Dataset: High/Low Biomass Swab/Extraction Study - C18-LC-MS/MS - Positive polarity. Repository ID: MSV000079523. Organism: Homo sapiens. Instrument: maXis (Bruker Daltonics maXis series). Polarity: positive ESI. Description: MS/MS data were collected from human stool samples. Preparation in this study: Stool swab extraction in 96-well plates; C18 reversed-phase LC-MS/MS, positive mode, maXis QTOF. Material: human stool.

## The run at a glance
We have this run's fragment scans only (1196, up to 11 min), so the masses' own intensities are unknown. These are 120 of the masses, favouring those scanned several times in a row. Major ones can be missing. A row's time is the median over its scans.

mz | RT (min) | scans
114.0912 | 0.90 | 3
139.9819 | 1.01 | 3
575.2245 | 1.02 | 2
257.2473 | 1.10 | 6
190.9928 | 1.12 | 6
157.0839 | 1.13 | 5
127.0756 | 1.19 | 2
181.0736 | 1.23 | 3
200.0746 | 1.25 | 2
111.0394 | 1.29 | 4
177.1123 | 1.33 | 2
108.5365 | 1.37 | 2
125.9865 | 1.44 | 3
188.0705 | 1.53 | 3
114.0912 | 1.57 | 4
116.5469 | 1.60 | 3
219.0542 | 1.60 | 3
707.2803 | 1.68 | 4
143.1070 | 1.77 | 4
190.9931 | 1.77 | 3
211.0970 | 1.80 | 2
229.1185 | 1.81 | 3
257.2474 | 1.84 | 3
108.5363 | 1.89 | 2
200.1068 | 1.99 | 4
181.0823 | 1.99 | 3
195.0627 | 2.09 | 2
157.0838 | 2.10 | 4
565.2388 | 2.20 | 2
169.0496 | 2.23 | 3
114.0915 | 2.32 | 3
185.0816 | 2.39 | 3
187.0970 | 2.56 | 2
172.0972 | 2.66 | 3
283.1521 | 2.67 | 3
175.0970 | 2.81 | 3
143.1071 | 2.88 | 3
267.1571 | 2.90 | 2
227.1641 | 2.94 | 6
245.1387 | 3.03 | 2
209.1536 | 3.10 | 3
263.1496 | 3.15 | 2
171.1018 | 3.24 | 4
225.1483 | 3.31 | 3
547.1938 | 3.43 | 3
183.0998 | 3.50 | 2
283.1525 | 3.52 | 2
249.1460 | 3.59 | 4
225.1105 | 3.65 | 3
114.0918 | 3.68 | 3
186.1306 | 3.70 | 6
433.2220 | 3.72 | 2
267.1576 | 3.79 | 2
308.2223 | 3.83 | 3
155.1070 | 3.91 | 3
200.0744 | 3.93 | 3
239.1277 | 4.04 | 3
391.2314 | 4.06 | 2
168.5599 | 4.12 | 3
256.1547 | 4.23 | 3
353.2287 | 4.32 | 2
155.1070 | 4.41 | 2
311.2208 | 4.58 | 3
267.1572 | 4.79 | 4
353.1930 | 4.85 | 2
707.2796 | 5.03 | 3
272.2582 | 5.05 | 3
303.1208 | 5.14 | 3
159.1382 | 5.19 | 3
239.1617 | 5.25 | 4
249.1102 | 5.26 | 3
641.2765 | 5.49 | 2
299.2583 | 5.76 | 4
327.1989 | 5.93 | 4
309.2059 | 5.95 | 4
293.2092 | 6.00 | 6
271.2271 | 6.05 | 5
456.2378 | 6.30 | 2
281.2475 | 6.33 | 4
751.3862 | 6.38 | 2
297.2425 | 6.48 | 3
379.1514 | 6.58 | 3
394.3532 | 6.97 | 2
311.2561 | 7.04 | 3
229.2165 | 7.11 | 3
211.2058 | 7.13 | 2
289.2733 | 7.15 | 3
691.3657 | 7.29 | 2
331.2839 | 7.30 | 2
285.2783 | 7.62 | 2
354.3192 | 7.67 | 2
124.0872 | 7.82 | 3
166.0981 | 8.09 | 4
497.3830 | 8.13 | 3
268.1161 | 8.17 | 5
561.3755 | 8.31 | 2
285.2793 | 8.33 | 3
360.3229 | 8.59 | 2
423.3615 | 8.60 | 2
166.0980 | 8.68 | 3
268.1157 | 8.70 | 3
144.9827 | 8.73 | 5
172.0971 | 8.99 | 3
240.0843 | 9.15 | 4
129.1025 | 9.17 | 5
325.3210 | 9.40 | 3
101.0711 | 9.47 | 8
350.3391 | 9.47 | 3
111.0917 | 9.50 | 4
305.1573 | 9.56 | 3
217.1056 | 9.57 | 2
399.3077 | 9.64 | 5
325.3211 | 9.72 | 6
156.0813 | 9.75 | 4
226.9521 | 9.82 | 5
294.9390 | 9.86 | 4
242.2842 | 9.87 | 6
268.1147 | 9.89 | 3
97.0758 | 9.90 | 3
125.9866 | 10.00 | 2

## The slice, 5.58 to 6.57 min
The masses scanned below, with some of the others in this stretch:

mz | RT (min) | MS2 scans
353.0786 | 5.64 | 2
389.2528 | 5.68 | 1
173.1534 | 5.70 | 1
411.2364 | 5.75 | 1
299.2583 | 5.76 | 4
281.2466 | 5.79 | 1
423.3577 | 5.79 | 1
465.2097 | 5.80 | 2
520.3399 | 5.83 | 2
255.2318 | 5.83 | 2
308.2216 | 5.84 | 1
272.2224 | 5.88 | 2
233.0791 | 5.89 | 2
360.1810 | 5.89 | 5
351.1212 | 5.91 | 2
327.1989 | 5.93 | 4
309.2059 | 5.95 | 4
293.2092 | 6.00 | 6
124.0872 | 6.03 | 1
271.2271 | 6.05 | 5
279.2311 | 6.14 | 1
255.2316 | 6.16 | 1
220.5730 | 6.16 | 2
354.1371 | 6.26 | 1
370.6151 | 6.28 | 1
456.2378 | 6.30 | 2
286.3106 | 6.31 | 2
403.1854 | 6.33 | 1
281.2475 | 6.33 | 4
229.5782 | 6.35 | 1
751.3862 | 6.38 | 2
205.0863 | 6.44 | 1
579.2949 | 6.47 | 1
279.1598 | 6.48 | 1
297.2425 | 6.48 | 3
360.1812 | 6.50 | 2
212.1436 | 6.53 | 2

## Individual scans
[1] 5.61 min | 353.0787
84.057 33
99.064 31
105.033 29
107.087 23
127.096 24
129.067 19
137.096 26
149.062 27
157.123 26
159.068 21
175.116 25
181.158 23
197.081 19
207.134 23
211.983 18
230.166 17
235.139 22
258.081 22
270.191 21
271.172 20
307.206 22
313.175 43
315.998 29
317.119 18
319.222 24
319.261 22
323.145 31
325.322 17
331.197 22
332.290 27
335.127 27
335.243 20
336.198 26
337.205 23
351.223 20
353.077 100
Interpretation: Small ions: 107.087 C8H11+.

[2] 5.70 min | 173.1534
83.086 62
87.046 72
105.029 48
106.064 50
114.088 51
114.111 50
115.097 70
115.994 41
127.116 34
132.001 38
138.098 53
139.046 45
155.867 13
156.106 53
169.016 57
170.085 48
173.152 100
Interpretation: Small ions: 83.086 C6H11+.

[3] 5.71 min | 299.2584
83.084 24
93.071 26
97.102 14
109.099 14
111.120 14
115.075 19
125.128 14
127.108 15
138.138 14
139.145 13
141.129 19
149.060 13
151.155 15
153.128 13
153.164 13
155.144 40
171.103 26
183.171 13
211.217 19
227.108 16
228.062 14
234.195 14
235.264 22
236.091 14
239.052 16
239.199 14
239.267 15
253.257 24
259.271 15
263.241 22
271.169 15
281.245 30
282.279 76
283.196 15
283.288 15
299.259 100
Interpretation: Best ion formula, uncertain: C18H35O3+. Much of the strong signal is not assigned to this ion.

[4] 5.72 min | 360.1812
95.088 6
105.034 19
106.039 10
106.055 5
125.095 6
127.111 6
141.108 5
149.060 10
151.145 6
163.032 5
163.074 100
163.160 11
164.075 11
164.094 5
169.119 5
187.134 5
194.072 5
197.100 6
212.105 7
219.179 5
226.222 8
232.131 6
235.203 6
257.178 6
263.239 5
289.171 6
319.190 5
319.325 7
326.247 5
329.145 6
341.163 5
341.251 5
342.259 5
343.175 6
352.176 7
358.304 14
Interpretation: Best ion formula, uncertain: C20H26NO5+.

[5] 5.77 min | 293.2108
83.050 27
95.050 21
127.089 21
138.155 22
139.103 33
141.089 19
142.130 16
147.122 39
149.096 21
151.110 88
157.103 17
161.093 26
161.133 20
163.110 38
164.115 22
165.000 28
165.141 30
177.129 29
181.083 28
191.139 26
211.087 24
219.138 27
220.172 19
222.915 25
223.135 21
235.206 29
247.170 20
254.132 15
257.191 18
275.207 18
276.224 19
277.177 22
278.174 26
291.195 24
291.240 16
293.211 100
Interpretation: Ion formula C18H29O3+; adduct and structure open. This scan alone may not settle the call. Much of the strong signal is not assigned to this ion.

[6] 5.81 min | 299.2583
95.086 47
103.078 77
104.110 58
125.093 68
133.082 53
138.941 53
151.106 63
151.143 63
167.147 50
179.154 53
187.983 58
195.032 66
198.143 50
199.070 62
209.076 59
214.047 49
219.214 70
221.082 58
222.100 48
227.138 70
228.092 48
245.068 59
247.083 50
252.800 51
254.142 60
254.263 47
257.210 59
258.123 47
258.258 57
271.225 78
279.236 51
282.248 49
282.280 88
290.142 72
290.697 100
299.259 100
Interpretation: Best ion formula, uncertain: C18H35O3+. This scan alone may not settle the call. Much of the strong signal is not assigned to this ion.

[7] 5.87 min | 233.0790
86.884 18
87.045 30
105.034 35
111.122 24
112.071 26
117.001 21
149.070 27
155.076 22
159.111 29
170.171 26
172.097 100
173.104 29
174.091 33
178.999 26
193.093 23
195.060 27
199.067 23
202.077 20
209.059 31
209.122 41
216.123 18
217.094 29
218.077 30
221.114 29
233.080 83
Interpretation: Best ion formula, uncertain: C11H14NaO4+. Another ion of the same compound would help confirm this. Much of the strong signal is not assigned to this ion.

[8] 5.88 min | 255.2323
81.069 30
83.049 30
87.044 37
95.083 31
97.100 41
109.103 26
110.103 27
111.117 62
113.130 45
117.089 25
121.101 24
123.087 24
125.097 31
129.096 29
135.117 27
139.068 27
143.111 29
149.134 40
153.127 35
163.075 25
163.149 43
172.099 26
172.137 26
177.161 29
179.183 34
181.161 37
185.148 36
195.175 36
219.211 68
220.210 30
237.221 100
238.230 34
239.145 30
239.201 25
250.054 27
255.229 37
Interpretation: Ion formula C16H31O2+; adduct and structure open. Much of the strong signal is not assigned to this ion.

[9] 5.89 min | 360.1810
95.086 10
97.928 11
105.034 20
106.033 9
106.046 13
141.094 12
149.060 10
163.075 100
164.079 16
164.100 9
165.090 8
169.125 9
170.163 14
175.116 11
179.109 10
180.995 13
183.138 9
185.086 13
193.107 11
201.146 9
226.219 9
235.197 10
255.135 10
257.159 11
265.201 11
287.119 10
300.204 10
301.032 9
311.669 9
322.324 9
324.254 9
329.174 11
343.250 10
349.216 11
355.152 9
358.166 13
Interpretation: Best ion formula, uncertain: C20H26NO5+.

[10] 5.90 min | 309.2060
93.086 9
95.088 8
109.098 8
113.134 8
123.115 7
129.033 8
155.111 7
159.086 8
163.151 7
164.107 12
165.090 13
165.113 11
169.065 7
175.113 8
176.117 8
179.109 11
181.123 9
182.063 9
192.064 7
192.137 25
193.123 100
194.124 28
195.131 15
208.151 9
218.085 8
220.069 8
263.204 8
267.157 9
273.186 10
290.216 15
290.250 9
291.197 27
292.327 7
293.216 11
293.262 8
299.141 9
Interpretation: Best ion formula, uncertain: C18H29O4+. Estimated probability 0.59.
Peaks: 129.033 C9H5O+; 165.090 C10H13O2+; 165.113 C7H17O4+; 169.065 C12H9O+; 175.113 C12H15O+; 181.123 C11H17O2+; 193.123 C12H17O2+; 267.157 C15H23O4+ loss of C3H6; 273.186 C18H25O2+ loss of 2 H2O; 291.197 C18H27O3+ loss of H2O

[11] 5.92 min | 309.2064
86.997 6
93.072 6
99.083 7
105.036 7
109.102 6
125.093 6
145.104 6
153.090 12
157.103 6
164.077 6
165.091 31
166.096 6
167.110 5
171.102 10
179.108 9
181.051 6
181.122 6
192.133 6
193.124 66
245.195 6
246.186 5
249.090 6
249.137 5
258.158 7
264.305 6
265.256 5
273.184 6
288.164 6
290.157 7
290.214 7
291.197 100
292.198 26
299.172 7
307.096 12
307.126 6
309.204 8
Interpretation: Probably FA 18:4;O2, C18H28O4, as [M+H]+. This scan alone may not settle the call. Estimated probability 0.74.
Peaks: 109.102 C8H13+; 153.090 C9H13O2+; 165.091 C10H13O2+; 171.102 C9H15O3+; 179.108 C11H15O2+; 181.051 C9H9O4+; 181.122 C11H17O2+; 193.124 C12H17O2+; 273.184 C18H25O2+ loss of 2 H2O; 291.197 C18H27O3+ loss of H2O; 309.204 precursor

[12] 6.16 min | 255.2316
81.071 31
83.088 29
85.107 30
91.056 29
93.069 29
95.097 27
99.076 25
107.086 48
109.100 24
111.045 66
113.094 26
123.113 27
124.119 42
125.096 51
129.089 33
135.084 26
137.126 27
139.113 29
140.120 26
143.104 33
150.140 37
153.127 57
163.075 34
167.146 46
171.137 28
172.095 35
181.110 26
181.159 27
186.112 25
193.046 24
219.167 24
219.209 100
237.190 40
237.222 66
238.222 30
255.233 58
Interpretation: Ion formula C16H31O2+; adduct and structure open.

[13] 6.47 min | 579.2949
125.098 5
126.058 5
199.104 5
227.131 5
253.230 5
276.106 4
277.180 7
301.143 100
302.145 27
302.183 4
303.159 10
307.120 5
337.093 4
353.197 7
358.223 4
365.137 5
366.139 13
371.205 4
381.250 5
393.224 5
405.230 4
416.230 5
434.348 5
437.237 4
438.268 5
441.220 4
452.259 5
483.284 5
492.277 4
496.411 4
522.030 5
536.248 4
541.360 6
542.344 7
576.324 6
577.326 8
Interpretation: [2M+Na]+ of C16H22O4; a weak lead is Butyl isobutyl phthalate, CCCCOC(=O)c1ccccc1C(=O)OCC(C)C or something close to it. Another ion of the same compound would help confirm this. Estimated probability 0.52.
Peaks: 125.098 C8H13O+; 277.180 C17H25O3+; 307.120 C16H19O6+; 337.093 C16H17O8+; 381.250 C18H37O8+; 405.230 C23H33O6+; 483.284 C31H40NaO3+ loss of CH4O5

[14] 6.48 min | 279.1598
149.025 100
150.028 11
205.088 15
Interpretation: Appears at about the same time as scan 13, and the two masses fit one molecule, C16H22O4, as [2M+Na]+ there and [M+H]+ here. The ion is then C16H23O4+.
Peaks: 149.025 C8H5O3+; 205.088 C12H13O3+ loss of C4H10O
Ranked candidates for C16H22O4 [M+H]+: Dibutyl phthalate, CCCCOC(=O)c1ccccc1C(=O)OCCCC (0.12); not listed (0.88)

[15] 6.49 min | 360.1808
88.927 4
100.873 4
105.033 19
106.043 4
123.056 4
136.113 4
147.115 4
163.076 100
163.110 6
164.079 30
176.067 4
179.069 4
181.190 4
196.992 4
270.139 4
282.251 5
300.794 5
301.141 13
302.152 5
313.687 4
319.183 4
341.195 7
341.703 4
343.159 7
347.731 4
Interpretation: Best ion formula, uncertain: C20H26NO5+. Estimated probability 0.59.
Peaks: 105.033 C7H5O+; 136.113 C9H14N+; 163.076 C10H11O2+; 179.069 C10H11O3+; 301.141 C18H21O4+ loss of C2H5NO

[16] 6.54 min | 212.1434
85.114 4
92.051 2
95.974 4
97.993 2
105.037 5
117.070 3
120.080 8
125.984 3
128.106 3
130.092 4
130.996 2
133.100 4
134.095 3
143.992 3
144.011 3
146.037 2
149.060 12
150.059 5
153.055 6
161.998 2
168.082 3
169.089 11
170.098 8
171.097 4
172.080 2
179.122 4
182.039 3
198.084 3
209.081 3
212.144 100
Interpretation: Likely formula C15H17N ([M+H]+, ion C15H18N+).

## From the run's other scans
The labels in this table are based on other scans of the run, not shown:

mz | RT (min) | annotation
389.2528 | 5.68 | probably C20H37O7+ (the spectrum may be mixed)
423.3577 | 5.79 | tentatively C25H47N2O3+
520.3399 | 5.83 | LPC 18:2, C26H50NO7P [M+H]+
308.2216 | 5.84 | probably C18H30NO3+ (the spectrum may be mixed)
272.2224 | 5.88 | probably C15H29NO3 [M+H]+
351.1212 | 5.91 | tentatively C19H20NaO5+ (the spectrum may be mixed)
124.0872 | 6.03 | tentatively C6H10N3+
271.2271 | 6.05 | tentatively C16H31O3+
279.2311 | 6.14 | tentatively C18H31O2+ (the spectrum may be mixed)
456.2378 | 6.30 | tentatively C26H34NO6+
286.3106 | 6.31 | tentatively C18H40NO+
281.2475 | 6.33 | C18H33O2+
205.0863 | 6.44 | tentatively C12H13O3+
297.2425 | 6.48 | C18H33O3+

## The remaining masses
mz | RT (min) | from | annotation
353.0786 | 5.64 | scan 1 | not assigned
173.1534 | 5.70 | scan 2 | not assigned
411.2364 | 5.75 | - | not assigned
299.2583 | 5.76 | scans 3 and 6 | tentatively C18H35O3+ (the spectrum may be mixed)
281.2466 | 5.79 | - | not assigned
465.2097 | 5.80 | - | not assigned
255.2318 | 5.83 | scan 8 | probably C16H31O2+ (the spectrum may be mixed)
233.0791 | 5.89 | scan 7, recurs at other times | tentatively C11H14NaO4+ (the spectrum may be mixed) (perhaps background, or a peak's tail)
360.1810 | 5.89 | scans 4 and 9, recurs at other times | tentatively C20H26NO5+ (perhaps background, or a peak's tail)
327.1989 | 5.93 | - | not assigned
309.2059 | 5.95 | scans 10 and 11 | likely FA 18:4;O2, C18H28O4 [M+H]+
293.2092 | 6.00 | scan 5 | probably C18H29O3+ (the spectrum may be mixed)
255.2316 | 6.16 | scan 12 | probably C16H31O2+
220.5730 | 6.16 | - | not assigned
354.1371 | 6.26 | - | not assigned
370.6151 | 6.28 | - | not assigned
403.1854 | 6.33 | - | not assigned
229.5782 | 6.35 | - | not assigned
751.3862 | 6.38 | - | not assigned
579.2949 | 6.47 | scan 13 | tentatively Butyl isobutyl phthalate or an isomer, C16H22O4 [2M+Na]+, usually a lab contaminant
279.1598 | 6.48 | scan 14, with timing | probably [M+H]+ of the molecule that gives 579.2949 (tentatively Butyl isobutyl phthalate or an isomer), usually a lab contaminant
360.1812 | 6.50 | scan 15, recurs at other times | tentatively C20H26NO5+ (perhaps background, or a peak's tail)
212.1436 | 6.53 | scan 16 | probably C15H17N [M+H]+

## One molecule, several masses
- At 6.47 min, 2 masses probably come from one molecule, tentatively Butyl isobutyl phthalate or an isomer (C16H22O4), usually a lab contaminant: 579.2949 [2M+Na]+ and 279.1598 [M+H]+.